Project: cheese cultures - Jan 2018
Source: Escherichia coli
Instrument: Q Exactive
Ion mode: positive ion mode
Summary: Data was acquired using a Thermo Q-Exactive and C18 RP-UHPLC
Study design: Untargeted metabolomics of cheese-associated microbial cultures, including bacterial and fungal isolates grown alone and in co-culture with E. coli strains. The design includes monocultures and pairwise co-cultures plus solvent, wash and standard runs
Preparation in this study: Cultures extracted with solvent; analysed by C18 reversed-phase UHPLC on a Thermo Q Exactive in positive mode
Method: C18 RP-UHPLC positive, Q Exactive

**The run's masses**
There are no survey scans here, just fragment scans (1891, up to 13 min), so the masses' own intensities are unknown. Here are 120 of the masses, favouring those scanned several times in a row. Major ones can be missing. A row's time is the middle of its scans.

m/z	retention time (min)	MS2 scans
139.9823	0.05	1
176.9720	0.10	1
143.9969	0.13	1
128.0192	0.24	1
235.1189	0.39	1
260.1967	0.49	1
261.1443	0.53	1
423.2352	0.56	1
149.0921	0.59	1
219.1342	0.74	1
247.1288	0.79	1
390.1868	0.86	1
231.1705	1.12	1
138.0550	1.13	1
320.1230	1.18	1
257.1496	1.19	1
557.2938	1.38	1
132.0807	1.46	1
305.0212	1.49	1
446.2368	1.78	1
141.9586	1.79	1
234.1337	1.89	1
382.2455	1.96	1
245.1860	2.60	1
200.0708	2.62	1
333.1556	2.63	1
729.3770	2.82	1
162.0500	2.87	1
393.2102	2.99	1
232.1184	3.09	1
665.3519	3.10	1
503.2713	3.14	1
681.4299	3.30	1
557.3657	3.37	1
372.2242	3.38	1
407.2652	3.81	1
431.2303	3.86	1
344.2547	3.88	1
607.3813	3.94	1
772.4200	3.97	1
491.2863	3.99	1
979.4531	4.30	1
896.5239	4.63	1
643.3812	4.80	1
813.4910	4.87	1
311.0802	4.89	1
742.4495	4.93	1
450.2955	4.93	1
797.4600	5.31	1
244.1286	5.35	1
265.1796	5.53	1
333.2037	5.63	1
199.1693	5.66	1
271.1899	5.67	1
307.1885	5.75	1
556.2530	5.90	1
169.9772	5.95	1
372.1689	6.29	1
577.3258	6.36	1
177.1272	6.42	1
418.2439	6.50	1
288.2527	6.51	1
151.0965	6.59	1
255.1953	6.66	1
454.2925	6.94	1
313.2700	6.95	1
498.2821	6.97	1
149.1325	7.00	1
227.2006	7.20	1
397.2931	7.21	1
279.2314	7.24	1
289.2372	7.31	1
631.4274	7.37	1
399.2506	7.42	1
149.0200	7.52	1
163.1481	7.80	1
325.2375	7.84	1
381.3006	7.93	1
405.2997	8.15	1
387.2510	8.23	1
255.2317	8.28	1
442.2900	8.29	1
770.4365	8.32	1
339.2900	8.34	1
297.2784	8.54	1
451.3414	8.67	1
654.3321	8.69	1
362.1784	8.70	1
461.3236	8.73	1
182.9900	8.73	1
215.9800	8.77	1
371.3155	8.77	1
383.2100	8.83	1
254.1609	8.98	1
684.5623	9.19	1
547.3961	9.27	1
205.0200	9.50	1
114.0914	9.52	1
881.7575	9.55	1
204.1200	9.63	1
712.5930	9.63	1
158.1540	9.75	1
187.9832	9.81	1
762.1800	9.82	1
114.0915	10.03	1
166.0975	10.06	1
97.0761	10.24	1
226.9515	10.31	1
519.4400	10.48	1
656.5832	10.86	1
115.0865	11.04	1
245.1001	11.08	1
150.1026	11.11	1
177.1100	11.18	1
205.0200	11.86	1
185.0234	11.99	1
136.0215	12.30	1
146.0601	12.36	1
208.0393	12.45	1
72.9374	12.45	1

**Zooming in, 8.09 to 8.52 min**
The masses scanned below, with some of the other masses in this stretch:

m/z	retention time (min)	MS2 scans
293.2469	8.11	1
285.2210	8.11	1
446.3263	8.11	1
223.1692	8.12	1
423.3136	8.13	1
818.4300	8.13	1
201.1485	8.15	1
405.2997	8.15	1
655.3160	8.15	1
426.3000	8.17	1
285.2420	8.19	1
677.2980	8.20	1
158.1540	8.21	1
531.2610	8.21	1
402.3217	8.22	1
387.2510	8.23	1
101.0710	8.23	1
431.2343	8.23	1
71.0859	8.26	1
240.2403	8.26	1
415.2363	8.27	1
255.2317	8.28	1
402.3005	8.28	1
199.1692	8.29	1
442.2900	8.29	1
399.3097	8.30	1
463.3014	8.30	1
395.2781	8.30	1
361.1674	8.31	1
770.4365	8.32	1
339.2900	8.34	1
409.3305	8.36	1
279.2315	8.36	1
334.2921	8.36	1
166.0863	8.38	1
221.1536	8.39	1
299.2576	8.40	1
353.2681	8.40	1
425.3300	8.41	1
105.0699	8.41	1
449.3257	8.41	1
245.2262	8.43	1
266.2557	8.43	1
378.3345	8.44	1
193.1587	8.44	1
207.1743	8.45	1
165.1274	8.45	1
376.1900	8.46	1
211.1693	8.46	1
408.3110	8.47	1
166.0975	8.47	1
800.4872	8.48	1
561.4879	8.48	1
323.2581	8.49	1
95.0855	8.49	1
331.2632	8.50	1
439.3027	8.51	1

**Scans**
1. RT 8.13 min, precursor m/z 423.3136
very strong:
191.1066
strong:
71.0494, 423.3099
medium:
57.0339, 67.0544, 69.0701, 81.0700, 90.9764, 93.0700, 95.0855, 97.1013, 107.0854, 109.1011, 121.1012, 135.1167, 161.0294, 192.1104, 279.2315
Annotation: Fragments with one fitting formula: 135.1167 C10H15+, 121.1012 C9H13+, 109.1011 C8H13+, 107.0854 C8H11+, 97.1013 C7H13+, 95.0855 C7H11+, 93.0700 C7H9+, 81.0700 C6H9+, 71.0494 C4H7O+, 69.0701 C5H9+, 67.0544 C5H7+, 57.0339 C3H5O+. Candidate ion formulas, none certain: C22H47O5S+, score 0.18.

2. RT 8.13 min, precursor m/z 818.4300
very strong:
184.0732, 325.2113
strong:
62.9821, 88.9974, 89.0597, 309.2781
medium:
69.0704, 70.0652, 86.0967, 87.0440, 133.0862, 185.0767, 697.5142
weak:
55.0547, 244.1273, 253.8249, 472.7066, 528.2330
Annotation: Fragments with one fitting formula: 133.0862 C6H13O3+, 89.0597 C4H9O2+, 87.0440 C4H7O2+, 86.0967 C5H12N+, 70.0652 C4H8N+, 69.0704 C5H9+. Commonly read as 89.0597 (polyethylene glycol unit), though other structures fit.

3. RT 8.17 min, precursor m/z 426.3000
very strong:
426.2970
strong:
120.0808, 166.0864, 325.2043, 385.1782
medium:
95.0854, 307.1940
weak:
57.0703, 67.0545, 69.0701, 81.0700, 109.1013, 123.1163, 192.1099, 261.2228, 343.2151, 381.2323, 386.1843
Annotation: Fragments with one fitting formula: 123.1163 C9H15+, 120.0808 C8H10N+, 109.1013 C8H13+, 95.0854 C7H11+, 81.0700 C6H9+, 67.0545 C5H7+. Commonly read as 120.0808 (phenylalanine immonium), though other structures fit.

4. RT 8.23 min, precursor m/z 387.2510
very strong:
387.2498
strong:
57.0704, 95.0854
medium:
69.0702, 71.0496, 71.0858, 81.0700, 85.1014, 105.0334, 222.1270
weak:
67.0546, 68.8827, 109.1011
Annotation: Tentative composition C22H36NaO4+.
Annotated peaks:
57.0704: C4H9+
67.0546: C5H7+
69.0702: C5H9+
71.0496: C4H7O+
71.0858: C5H11+
81.0700: C6H9+
85.1014: C6H13+
95.0854: C7H11+
105.0334: C7H5O+
109.1011: C8H13+
387.2498: C22H36NaO4+ (precursor)

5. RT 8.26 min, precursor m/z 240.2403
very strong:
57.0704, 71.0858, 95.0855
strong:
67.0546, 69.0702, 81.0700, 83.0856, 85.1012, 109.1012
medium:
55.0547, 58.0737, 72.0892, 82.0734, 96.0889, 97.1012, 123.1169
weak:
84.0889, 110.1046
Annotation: Likely formula C16H32O2 ([M+H-H2O]+, ion C16H31O+). Likely class: Fatty Acyls. What was isolated is the M+1 isotope of that ion.

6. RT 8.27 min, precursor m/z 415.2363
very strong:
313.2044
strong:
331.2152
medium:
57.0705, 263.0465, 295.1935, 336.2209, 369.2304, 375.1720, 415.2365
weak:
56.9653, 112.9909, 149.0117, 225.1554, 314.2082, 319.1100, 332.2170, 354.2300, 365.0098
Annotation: Neutral losses: CH2O2 to 369.2304. Fragments with one fitting formula: 57.0705 C4H9+.

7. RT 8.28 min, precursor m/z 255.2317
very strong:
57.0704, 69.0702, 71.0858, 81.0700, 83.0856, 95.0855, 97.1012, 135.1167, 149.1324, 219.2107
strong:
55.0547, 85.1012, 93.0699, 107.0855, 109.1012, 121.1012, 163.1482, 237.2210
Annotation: Ion formula C16H31O2+; adduct and structure open. Likely class: Fatty Acyls.
Annotated peaks:
55.0547: C4H7+
57.0704: C4H9+
69.0702: C5H9+
71.0858: C5H11+
81.0700: C6H9+
83.0856: C6H11+
85.1012: C6H13+
93.0699: C7H9+
95.0855: C7H11+
97.1012: C7H13+
107.0855: C8H11+
109.1012: C8H13+
121.1012: C9H13+
135.1167: C10H15+
219.2107: C16H27+
237.2210: C16H29O+

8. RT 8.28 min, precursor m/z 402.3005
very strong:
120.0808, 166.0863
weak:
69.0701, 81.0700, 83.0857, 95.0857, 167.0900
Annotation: Tentatively the lipid FA 16:1 amide of phenylalanine (C25H39NO3, [M+H]+).
Annotated peaks:
120.0808: C8H10N+
166.0863: C9H12NO2+

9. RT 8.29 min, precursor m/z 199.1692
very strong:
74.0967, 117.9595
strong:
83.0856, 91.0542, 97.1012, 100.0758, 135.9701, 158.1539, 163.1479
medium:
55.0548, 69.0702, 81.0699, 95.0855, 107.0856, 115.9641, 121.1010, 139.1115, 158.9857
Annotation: Ion formula C12H23O2+; adduct and structure open. Some main peaks are unassigned, so the spectrum may be mixed.

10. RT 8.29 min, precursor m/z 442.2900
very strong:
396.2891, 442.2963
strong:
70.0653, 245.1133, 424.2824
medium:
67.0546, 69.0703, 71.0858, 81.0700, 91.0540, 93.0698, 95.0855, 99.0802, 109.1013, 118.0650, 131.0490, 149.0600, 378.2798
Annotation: Fragments with one fitting formula: 118.0650 C8H8N+, 109.1013 C8H13+, 99.0802 C6H11O+, 95.0855 C7H11+, 93.0698 C7H9+, 91.0540 C7H7+, 81.0700 C6H9+, 71.0858 C5H11+, 70.0653 C4H8N+, 69.0703 C5H9+, 67.0546 C5H7+. Commonly read as 91.0540 (benzyl or tropylium), 70.0653 (proline immonium), though other structures fit.

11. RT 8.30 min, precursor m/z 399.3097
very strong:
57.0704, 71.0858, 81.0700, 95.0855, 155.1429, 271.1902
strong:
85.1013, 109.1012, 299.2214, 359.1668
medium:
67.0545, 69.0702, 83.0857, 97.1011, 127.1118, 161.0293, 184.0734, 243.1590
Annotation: Tentative composition C23H43O5+.
Annotated peaks:
57.0704: C4H9+
67.0545: C5H7+
69.0702: C5H9+
71.0858: C5H11+
81.0700: C6H9+
83.0857: C6H11+
85.1013: C6H13+
95.0855: C7H11+
97.1011: C7H13+
109.1012: C8H13+
127.1118: C8H15O+
155.1429: C10H19O+
243.1590: C13H23O4+
271.1902: C15H27O4+
299.2214: C17H31O4+

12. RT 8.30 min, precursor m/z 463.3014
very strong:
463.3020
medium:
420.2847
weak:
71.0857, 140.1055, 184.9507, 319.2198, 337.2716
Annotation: Tentative composition C25H44NaO6+. A better scan would help confirm this.
Annotated peaks:
71.0857: C5H11+
337.2716: C19H38NaO3+
463.3020: C25H44NaO6+ (precursor)

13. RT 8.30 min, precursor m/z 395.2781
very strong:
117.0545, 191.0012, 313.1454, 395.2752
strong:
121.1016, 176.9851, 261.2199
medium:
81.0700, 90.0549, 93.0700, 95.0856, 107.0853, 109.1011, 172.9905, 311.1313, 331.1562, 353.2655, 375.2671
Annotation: Fragments with one fitting formula: 121.1016 C9H13+, 117.0545 C5H9O3+, 109.1011 C8H13+, 107.0853 C8H11+, 95.0856 C7H11+, 93.0700 C7H9+, 90.0549 C3H8NO2+, 81.0700 C6H9+.

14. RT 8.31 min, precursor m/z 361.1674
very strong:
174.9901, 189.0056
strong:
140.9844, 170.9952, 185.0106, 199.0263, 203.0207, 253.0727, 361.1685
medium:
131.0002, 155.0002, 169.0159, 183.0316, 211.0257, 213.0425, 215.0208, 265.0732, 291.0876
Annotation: Reads as nickel adduct ion (NiC17H35O2S+).

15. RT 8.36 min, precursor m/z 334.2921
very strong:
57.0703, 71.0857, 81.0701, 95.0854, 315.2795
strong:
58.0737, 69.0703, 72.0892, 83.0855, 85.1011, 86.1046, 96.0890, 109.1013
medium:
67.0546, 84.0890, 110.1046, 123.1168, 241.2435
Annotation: Fragments with one fitting formula: 123.1168 C9H15+, 109.1013 C8H13+, 95.0854 C7H11+, 85.1011 C6H13+, 83.0855 C6H11+, 81.0701 C6H9+, 71.0857 C5H11+, 69.0703 C5H9+, 67.0546 C5H7+, 57.0703 C4H9+.

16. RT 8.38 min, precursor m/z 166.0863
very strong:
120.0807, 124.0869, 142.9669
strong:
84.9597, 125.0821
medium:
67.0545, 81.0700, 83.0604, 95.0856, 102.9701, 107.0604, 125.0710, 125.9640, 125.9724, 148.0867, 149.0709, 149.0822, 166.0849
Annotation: [M+H]+ of C9H11NO2, probably Phenylalanine, NC(Cc1ccccc1)C(=O)O.

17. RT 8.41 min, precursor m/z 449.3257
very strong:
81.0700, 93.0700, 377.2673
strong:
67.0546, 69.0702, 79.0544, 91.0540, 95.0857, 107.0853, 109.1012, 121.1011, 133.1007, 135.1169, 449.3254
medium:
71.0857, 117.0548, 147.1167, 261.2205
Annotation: Tentative composition C27H45O5+.
Annotated peaks:
67.0546: C5H7+
69.0702: C5H9+
71.0857: C5H11+
79.0544: C6H7+
81.0700: C6H9+
91.0540: C7H7+
93.0700: C7H9+
95.0857: C7H11+
107.0853: C8H11+
109.1012: C8H13+
117.0548: C5H9O3+
121.1011: C9H13+
133.1007: C10H13+
135.1169: C10H15+
147.1167: C11H15+
261.2205: C18H29O+
377.2673: C23H37O4+
449.3254: C27H45O5+ (precursor)

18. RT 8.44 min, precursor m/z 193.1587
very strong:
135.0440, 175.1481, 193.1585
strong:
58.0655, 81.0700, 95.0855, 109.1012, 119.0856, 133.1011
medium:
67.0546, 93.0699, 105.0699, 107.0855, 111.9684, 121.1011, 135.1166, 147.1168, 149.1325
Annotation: Likely formula C13H20O ([M+H]+, ion C13H21O+).
Annotated peaks:
67.0546: C5H7+
81.0700: C6H9+
93.0699: C7H9+
95.0855: C7H11+
105.0699: C8H9+
107.0855: C8H11+
109.1012: C8H13+
119.0856: C9H11+
121.1011: C9H13+
133.1011: C10H13+
135.1166: C10H15+
147.1168: C11H15+
149.1325: C11H17+
175.1481: C13H19+
193.1585: C13H21O+ (precursor)

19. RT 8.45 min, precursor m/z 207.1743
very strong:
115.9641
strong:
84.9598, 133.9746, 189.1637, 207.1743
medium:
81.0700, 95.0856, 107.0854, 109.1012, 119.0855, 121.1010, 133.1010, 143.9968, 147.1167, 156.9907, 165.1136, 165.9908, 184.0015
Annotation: Likely formula C14H22O ([M+H]+, ion C14H23O+). Some main peaks are unassigned, so the spectrum may be mixed.

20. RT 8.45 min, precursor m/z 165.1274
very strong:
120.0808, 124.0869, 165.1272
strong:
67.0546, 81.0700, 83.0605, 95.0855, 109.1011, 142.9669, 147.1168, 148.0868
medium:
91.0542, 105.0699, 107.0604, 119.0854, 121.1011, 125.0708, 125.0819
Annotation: Neutral losses: H2O to 147.1168, C2H6O to 119.0854. Fragments with one fitting formula: 147.1168 C11H15+, 124.0869 C6H10N3+, 121.1011 C9H13+, 120.0808 C8H10N+, 119.0854 C9H11+, 109.1011 C8H13+, 107.0604 C6H7N2+, 105.0699 C8H9+, 95.0855 C7H11+, 91.0542 C7H7+, 81.0700 C6H9+, 67.0546 C5H7+. Commonly read as 120.0808 (phenylalanine immonium), though other structures fit.

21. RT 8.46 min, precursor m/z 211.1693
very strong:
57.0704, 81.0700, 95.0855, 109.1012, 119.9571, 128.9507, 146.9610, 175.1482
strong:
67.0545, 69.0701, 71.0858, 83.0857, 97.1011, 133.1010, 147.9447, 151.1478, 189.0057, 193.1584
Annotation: Neutral losses: H2O to 193.1584, 2 H2O to 175.1482, C2H4O2 to 151.1478. Fragments with one fitting formula: 151.1478 C11H19+, 109.1012 C8H13+, 97.1011 C7H13+, 95.0855 C7H11+, 83.0857 C6H11+, 81.0700 C6H9+, 71.0858 C5H11+, 69.0701 C5H9+, 67.0545 C5H7+, 57.0704 C4H9+.

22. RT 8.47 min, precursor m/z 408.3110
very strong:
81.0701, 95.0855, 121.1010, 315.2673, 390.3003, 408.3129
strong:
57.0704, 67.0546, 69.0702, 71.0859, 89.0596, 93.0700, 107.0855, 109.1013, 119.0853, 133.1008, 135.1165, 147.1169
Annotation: Ion formula C24H42NO4+; adduct and structure open.
Annotated peaks:
57.0704: C4H9+
67.0546: C5H7+
69.0702: C5H9+
71.0859: C5H11+
81.0701: C6H9+
93.0700: C7H9+
95.0855: C7H11+
107.0855: C8H11+
109.1013: C8H13+
119.0853: C9H11+
121.1010: C9H13+
133.1008: C10H13+
135.1165: C10H15+
147.1169: C11H15+
315.2673: C22H35O+
390.3003: C24H40NO3+
408.3129: C24H42NO4+ (precursor)

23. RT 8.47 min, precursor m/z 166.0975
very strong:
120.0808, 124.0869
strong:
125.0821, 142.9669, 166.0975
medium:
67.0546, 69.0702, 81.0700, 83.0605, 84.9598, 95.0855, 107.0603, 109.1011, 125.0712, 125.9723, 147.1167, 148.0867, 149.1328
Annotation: Ion formula C8H12N3O+; adduct and structure open. A better scan would help confirm this.

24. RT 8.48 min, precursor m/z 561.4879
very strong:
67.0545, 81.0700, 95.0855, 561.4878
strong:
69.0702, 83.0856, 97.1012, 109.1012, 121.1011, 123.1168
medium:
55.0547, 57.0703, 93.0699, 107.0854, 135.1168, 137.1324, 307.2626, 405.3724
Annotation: Ion formula C36H65O4+; adduct and structure open.
Annotated peaks:
55.0547: C4H7+
57.0703: C4H9+
67.0545: C5H7+
69.0702: C5H9+
81.0700: C6H9+
83.0856: C6H11+
93.0699: C7H9+
95.0855: C7H11+
97.1012: C7H13+
107.0854: C8H11+
109.1012: C8H13+
121.1011: C9H13+
123.1168: C9H15+
135.1168: C10H15+
137.1324: C10H17+
307.2626: C20H35O2+
405.3724: C27H49O2+
561.4878: C36H65O4+ (precursor)

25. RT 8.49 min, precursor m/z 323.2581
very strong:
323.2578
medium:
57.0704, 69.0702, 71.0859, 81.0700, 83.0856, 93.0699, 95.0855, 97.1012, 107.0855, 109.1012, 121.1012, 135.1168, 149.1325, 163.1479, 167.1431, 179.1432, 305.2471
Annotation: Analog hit: FA 18:1 | [M+H-H2O]+ | delta +58.0055 | +C2H2O2. That gives C20H35O3+. The link is tentative.
Annotated peaks:
57.0704: C4H9+
69.0702: C5H9+
71.0859: C5H11+
81.0700: C6H9+
83.0856: C6H11+
93.0699: C7H9+
95.0855: C7H11+
97.1012: C7H13+
107.0855: C8H11+
109.1012: C8H13+
121.1012: C9H13+
135.1168: C10H15+
149.1325: C11H17+
163.1479: C12H19+
305.2471: C20H33O2+
323.2578: C20H35O3+ (precursor)

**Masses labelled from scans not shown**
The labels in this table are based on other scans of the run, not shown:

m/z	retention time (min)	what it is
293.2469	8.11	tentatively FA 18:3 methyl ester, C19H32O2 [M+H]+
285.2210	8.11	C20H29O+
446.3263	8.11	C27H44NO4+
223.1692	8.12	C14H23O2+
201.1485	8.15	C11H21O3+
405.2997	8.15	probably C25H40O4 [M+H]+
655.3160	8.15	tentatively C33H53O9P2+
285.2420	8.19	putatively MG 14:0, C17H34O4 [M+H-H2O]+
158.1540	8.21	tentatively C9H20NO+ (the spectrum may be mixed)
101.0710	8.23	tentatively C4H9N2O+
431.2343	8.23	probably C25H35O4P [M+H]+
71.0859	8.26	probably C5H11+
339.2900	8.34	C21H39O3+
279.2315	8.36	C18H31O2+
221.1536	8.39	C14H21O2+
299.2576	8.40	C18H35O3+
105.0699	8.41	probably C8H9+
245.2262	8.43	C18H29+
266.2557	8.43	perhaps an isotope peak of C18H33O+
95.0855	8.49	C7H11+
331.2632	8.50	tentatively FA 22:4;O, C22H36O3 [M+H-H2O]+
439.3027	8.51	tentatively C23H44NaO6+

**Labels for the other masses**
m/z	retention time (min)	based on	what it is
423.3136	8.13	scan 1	no label
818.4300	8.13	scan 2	no label
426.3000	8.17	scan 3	no label
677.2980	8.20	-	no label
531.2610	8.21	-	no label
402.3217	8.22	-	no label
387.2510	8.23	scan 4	tentatively C22H36NaO4+
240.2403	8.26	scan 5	perhaps an isotope peak of C16H31O+
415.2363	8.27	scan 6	no label
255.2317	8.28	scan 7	C16H31O2+
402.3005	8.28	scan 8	tentatively FA 16:1 amide of phenylalanine, C25H39NO3 [M+H]+
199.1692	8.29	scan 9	probably C12H23O2+ (the spectrum may be mixed)
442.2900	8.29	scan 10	no label
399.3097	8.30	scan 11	tentatively C23H43O5+
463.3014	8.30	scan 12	tentatively C25H44NaO6+
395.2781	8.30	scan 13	no label
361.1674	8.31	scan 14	probably a nickel adduct ion
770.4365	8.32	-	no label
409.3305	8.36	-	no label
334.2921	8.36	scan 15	no label
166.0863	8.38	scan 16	likely Phenylalanine, C9H11NO2 [M+H]+
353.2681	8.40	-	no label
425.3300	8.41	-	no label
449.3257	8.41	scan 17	tentatively C27H45O5+
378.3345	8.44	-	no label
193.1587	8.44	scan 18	probably C13H20O [M+H]+
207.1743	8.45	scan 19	probably C14H22O [M+H]+ (the spectrum may be mixed)
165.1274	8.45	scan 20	no label
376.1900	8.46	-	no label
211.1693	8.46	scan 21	no label
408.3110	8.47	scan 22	C24H42NO4+
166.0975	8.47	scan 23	probably C8H12N3O+
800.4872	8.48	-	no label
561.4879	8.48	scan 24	C36H65O4+
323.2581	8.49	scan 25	C20H35O3+